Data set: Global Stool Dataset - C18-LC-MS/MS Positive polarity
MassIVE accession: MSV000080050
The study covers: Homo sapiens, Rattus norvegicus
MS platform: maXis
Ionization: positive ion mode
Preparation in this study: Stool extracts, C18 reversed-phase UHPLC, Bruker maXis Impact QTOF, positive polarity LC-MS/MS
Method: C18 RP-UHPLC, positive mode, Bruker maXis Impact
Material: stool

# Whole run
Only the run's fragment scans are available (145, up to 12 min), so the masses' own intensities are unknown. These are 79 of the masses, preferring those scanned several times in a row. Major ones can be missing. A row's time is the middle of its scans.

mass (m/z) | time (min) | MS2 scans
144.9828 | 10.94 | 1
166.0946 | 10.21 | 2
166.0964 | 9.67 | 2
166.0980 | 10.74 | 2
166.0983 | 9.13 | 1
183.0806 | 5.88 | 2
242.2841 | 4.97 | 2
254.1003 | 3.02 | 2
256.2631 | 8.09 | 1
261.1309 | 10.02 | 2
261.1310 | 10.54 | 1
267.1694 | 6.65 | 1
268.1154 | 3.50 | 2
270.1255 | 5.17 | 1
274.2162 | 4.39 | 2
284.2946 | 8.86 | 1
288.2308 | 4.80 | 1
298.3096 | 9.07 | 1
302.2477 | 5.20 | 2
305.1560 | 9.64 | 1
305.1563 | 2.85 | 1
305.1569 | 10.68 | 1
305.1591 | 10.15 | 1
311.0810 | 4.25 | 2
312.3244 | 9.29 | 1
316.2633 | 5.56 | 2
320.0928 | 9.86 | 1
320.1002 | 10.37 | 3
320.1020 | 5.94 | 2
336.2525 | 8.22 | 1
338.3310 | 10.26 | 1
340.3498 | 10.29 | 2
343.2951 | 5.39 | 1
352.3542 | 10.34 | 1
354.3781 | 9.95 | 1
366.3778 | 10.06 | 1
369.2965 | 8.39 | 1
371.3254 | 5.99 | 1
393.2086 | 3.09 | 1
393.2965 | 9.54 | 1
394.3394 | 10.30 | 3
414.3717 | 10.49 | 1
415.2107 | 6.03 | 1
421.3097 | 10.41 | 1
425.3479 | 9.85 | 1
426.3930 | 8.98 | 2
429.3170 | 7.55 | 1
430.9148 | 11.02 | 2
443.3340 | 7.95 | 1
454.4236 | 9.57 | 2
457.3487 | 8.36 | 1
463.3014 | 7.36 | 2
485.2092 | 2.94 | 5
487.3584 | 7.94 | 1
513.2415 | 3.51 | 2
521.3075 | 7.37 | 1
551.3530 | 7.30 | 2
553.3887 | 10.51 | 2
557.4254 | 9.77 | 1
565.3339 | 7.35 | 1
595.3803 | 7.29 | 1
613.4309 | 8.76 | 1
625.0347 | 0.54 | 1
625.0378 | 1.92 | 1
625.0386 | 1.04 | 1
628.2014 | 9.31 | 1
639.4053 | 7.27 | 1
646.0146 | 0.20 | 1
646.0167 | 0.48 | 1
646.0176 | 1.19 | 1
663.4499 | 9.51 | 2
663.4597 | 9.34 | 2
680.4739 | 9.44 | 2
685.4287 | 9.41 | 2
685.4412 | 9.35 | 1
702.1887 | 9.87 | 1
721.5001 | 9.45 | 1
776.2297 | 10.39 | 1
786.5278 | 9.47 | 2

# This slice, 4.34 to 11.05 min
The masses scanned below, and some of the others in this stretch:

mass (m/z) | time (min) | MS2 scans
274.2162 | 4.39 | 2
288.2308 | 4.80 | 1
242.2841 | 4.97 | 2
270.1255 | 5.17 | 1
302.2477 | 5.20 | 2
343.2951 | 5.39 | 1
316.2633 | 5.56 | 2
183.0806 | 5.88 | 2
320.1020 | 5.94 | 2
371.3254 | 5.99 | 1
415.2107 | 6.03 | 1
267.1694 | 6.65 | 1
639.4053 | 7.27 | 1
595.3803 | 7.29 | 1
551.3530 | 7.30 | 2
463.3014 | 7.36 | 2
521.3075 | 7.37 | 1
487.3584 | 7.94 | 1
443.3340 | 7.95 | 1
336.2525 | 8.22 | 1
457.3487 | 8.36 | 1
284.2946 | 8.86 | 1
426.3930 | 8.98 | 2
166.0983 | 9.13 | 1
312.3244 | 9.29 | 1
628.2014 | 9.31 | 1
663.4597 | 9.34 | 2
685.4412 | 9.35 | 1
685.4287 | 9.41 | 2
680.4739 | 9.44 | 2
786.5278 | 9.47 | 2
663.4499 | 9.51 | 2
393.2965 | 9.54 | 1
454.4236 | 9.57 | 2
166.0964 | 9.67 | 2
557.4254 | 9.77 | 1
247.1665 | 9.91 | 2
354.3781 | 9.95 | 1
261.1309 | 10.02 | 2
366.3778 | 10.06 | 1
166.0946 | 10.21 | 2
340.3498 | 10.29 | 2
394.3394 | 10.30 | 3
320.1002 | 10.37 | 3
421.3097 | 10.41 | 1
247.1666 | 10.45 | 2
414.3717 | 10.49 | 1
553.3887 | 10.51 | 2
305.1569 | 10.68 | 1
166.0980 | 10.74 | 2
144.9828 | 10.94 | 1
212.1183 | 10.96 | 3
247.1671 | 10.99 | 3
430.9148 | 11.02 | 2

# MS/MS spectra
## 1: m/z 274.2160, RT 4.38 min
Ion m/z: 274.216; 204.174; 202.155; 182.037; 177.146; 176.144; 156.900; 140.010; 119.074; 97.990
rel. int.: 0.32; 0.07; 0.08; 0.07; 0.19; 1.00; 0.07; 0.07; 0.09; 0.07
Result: Best ion formula, uncertain: C18H28NO+.
Fragment ions: 176.144 = C12H18N+ (C6H10O lost); 204.174 = C14H22N+ (C4H6O lost); 274.216 = C18H28NO+ precursor

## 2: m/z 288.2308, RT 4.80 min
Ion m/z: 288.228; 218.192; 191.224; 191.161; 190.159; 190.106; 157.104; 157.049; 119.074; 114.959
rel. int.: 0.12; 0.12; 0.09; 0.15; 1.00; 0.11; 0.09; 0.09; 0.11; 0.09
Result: Best ion formula, uncertain: C19H30NO+.
Fragment ions: 190.159 = C13H20N+ (C6H10O lost); 288.228 = C19H30NO+ precursor

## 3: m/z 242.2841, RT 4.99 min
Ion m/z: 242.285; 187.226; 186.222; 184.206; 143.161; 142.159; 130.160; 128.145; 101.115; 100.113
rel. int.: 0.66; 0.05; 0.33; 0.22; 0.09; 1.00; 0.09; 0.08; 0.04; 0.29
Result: Tetrabutylammonium, CCCC[N+](CCCC)(CCCC)CCCC; C16H36N, [M]+. No standard was run. Class: Organonitrogen compounds.
Fragment ions: 100.113 = C6H14N+; 130.160 = C8H20N+; 142.159 = C9H20N+; 184.206 = C12H26N+ (C4H10 lost); 186.222 = C12H28N+ (C4H8 lost); 242.285 = C16H36N+ precursor
Candidates for C16H36N [M]+, with the chance of each: Tetrabutylammonium, CCCC[N+](CCCC)(CCCC)CCCC, p=94%; none of these, p=6%

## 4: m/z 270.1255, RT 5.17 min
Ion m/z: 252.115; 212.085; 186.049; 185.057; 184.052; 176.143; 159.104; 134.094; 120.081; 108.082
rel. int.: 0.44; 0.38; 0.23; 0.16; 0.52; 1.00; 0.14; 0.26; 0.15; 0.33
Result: Tentatively CCc1cccc(C)c1N(C(=O)CCl)C(C)CO (C14H20ClNO2, [M+H]+). Class: Benzene and substituted derivatives.
Fragment ions: 108.082 = C7H10N+; 120.081 = C8H10N+; 176.143 = C12H18N+ (C2H3ClO2 lost); 184.052 = C9H11ClNO+ (C5H10O lost); 212.085 = C11H15ClNO+ (C3H6O lost); 252.115 = C14H19ClNO+ (H2O lost)
Candidates for C14H20ClNO2 [M+H]+, with the chance of each: CCc1cccc(C)c1N(C(=O)CCl)C(C)CO, p=58%; none of these, p=42%

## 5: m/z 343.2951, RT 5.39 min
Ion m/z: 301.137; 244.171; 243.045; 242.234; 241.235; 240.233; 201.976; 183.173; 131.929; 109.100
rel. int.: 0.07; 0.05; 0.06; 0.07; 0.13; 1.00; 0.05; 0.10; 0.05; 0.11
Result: Ion formula C19H39N2O3+; adduct and structure open. Class: Carboxylic acids and derivatives.
Fragment ions: 109.100 = C8H13+; 183.173 = C12H23O+; 240.233 = C15H30NO+

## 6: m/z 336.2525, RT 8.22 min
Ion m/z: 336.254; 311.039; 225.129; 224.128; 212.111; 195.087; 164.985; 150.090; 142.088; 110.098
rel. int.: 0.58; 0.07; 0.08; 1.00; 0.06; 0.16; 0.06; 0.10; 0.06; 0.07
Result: Ion formula C20H34NO3+; adduct and structure open.
Fragment ions: 150.090 = C9H12NO+; 224.128 = C12H18NO3+; 336.254 = C20H34NO3+ precursor

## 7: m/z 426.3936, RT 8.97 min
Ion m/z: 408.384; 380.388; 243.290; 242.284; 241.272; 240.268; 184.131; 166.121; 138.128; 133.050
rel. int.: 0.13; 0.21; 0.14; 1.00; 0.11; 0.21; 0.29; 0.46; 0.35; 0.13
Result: Likely formula C26H51NO3 ([M+H]+, ion C26H52NO3+). Class: Fatty Acyls.
Fragment ions: 138.128 = C9H16N+; 166.121 = C10H16NO+; 184.131 = C10H18NO2+; 240.268 = C16H34N+; 242.284 = C16H36N+; 380.388 = C25H50NO+ (CH2O2 lost); 408.384 = C26H50NO2+ (H2O lost)
Candidates for C26H51NO3 [M+H]+, with the chance of each: CCCCCCCCCCCCCCCCNC(=O)CCCCCCCCC(=O)O (in silico), p=15%; none of these, p=85%

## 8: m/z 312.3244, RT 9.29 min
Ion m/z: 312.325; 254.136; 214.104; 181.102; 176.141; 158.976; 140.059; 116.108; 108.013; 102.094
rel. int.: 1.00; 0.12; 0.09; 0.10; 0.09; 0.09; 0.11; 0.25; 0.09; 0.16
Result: No confident formula. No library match.

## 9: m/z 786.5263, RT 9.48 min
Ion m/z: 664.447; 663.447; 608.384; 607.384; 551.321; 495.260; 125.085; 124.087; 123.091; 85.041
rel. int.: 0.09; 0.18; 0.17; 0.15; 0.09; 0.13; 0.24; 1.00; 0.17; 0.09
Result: Low-mass fragments fit 123.091 C7H11N2+. No confident formula. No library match.

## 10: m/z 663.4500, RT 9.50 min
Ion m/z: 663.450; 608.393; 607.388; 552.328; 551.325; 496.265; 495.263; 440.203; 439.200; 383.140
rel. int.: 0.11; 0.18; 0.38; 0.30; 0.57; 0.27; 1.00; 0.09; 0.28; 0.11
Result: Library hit: Tris(2,4-di-tert-butylphenyl)phosphate; C42H63O4P; [M+H]+; CC(C)(C)c1ccc(OP(=O)(Oc2ccc(C(C)(C)C)cc2C(C)(C)C)Oc2ccc(C(C)(C)C)cc2C(C)(C)C)c(C(C)(C)C)c1. No standard was run, so an isomer is possible. Belongs to Organic phosphoric acids and derivatives.
Fragment ions: 383.140 = C22H24O4P+; 439.200 = C26H32O4P+; 495.263 = C30H40O4P+; 551.325 = C34H48O4P+; 607.388 = C38H56O4P+ (C4H8 lost); 663.450 = C42H64O4P+ precursor

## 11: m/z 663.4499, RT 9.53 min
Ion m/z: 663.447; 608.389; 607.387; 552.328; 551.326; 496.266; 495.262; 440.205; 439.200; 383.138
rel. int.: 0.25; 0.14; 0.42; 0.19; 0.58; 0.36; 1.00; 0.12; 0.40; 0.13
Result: Ion formula C42H64O4P+; adduct and structure open. Class: Organic phosphoric acids and derivatives.
Fragment ions: 383.138 = C22H24O4P+; 439.200 = C26H32O4P+; 495.262 = C30H40O4P+; 551.326 = C34H48O4P+; 607.387 = C38H56O4P+ (C4H8 lost); 663.447 = C42H64O4P+ precursor

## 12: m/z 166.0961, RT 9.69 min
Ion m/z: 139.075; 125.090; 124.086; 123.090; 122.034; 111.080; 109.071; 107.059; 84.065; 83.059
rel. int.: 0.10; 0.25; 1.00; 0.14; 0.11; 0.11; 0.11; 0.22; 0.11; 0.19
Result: Best ion formula, uncertain: C8H12N3O+. This scan alone may not settle the call.
Fragment ions: 83.059 = C4H7N2+ (C4H5NO lost); 107.059 = C6H7N2+ (C2H5NO lost); 111.080 = C7H11O+ (CHN3 lost); 122.034 = C5H4N3O+ (C3H8 lost); 124.086 = C6H10N3+ (C2H2O lost)

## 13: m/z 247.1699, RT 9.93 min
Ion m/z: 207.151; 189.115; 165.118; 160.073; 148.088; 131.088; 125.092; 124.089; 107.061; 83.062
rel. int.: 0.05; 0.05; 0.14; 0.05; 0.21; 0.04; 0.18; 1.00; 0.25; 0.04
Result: Best ion formula, uncertain: C16H23O2+.

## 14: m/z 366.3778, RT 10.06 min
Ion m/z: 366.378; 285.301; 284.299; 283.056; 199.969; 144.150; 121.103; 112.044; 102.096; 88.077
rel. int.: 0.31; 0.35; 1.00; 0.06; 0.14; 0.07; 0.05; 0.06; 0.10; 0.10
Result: Low-mass fragments fit 144.150 C7H18N3+, 88.077 C4H10NO+. No confident formula. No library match.

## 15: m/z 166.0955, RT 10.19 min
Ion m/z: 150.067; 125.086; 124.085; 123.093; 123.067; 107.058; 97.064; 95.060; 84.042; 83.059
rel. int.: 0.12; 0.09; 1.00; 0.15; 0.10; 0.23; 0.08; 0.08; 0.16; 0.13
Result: Mass differences fit C2H2O to 124.085. No confident formula. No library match.

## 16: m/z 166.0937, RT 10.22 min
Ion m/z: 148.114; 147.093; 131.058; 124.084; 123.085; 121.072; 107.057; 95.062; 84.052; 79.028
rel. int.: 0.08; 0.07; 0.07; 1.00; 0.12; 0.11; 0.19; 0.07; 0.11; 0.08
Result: Mass differences fit C2H2O to 124.084, CH3NO to 121.072. No confident formula. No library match.

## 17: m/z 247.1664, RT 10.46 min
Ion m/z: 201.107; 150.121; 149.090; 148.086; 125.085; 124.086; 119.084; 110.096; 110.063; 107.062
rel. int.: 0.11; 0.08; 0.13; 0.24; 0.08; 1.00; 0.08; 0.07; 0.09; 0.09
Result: Best ion formula, uncertain: C12H19N6+.
Fragment ions: 110.096 = C7H12N+; 124.086 = C6H10N3+; 148.086 = C8H10N3+ (C4H9N3 lost)

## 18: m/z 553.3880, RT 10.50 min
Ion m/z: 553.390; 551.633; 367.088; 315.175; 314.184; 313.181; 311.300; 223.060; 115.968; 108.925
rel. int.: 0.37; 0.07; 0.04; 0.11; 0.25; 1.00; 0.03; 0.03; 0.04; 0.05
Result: Best ion formula, uncertain: C30H58NaO5S+.
Candidates for C30H58O5S [M+Na]+, with the chance of each: Didodecyl 3,3'-sulphinylbispropionate, CCCCCCCCCCCCOC(=O)CC[S+]([O-])CCC(=O)OCCCCCCCCCCCC, p=35%; none of these, p=65%

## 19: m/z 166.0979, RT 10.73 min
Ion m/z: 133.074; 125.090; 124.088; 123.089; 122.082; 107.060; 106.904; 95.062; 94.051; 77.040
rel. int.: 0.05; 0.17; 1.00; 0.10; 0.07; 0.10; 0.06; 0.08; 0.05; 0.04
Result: Likely formula C8H11N3O ([M+H]+, ion C8H12N3O+). This scan alone may not settle the call.
Fragment ions: 107.060 = C6H7N2+ (C2H5NO lost); 124.088 = C6H10N3+ (C2H2O lost)

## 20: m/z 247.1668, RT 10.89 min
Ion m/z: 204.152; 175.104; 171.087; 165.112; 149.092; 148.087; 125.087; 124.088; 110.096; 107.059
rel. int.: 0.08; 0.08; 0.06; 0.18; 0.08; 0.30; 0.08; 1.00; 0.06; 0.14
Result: Ion formula C12H19N6+; adduct and structure open. This scan alone may not settle the call.
Fragment ions: 107.059 = C6H7N2+; 110.096 = C7H12N+; 124.088 = C6H10N3+; 148.087 = C8H10N3+ (C4H9N3 lost); 165.112 = C8H13N4+ (C4H6N2 lost)

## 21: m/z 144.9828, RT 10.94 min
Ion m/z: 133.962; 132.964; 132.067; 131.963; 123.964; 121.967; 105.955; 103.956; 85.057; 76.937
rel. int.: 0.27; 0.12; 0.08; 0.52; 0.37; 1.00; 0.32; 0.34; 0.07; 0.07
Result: Reads as inorganic or metal-containing ion.

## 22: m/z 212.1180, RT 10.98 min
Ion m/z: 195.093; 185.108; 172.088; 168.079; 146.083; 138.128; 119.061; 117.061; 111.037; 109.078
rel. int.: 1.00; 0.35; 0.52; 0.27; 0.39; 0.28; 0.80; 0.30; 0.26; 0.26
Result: Likely formula C13H13N3 ([M+H]+, ion C13H14N3+). Much of the strong signal is not assigned to this ion.

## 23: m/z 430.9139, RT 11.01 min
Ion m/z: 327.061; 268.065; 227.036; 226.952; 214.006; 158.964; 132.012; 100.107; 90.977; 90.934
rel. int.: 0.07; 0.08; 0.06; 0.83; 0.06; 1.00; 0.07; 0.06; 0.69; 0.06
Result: Reads as salt cluster ion.

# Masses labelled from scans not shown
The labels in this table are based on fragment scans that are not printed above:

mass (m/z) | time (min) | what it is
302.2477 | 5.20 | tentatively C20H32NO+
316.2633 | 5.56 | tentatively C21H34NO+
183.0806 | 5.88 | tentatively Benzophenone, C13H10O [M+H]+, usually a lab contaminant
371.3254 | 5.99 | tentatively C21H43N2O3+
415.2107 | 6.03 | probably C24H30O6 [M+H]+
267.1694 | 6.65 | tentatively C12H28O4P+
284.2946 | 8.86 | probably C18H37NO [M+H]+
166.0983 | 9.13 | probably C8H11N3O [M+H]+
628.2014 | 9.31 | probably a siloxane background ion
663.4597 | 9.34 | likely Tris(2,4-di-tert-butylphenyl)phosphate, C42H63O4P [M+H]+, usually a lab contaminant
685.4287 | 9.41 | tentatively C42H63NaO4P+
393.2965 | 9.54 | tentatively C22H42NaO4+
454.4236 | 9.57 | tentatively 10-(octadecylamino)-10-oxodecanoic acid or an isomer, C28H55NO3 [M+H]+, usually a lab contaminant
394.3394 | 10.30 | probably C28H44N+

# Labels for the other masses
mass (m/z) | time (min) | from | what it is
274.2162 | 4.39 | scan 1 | tentatively C18H28NO+
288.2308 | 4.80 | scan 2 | tentatively C19H30NO+
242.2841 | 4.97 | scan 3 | Tetrabutylammonium, C16H36N [M]+, usually a lab contaminant
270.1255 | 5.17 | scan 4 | tentatively CCc1cccc(C)c1N(C(=O)CCl)C(C)CO, C14H20ClNO2 [M+H]+
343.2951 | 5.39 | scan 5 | C19H39N2O3+
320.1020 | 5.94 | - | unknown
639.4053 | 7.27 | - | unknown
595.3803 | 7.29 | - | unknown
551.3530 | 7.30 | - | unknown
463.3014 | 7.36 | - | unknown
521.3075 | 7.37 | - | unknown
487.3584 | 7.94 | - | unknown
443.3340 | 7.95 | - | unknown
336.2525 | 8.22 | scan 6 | C20H34NO3+
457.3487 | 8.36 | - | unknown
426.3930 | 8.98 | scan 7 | probably C26H51NO3 [M+H]+
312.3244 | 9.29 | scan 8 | unknown
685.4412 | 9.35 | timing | probably [M+Na]+ of the molecule that gives 663.4597 (likely Tris(2,4-di-tert-butylphenyl)phosphate), usually a lab contaminant
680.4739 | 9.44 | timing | probably [M+NH4]+ of the molecule that gives 663.4499 (putatively Tris(2,4-di-tert-butylphenyl)phosphate), usually a lab contaminant
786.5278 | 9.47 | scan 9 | unknown
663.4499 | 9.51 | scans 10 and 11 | putatively Tris(2,4-di-tert-butylphenyl)phosphate, C42H63O4P [M+H]+, usually a lab contaminant
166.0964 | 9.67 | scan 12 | tentatively C8H12N3O+
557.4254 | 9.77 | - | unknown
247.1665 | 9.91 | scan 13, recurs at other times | tentatively C16H23O2+ (perhaps background, or a peak's tail)
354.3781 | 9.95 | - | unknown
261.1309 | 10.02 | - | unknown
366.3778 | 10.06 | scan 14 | unknown
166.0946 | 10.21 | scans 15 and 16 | unknown
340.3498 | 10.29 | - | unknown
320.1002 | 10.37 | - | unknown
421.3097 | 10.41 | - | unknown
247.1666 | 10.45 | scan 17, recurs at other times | tentatively C12H19N6+ (perhaps background, or a peak's tail)
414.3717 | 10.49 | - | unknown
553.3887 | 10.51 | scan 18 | tentatively C30H58NaO5S+
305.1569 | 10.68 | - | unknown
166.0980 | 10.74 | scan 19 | probably C8H11N3O [M+H]+
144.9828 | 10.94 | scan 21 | probably an inorganic or metal-containing ion
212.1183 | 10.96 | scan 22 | probably C13H13N3 [M+H]+ (the spectrum may be mixed)
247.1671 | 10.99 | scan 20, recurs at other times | probably C12H19N6+ (perhaps background, or a peak's tail)
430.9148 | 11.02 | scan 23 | probably a salt cluster ion

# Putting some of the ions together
- At 9.34 min, 2 masses probably come from one molecule, likely Tris(2,4-di-tert-butylphenyl)phosphate (C42H63O4P), usually a lab contaminant: 663.4597 [M+H]+ and 685.4412 [M+Na]+.
- At 9.51 min, 2 masses probably come from one molecule, putatively Tris(2,4-di-tert-butylphenyl)phosphate (C42H63O4P), usually a lab contaminant: 663.4499 [M+H]+ and 680.4739 [M+NH4]+.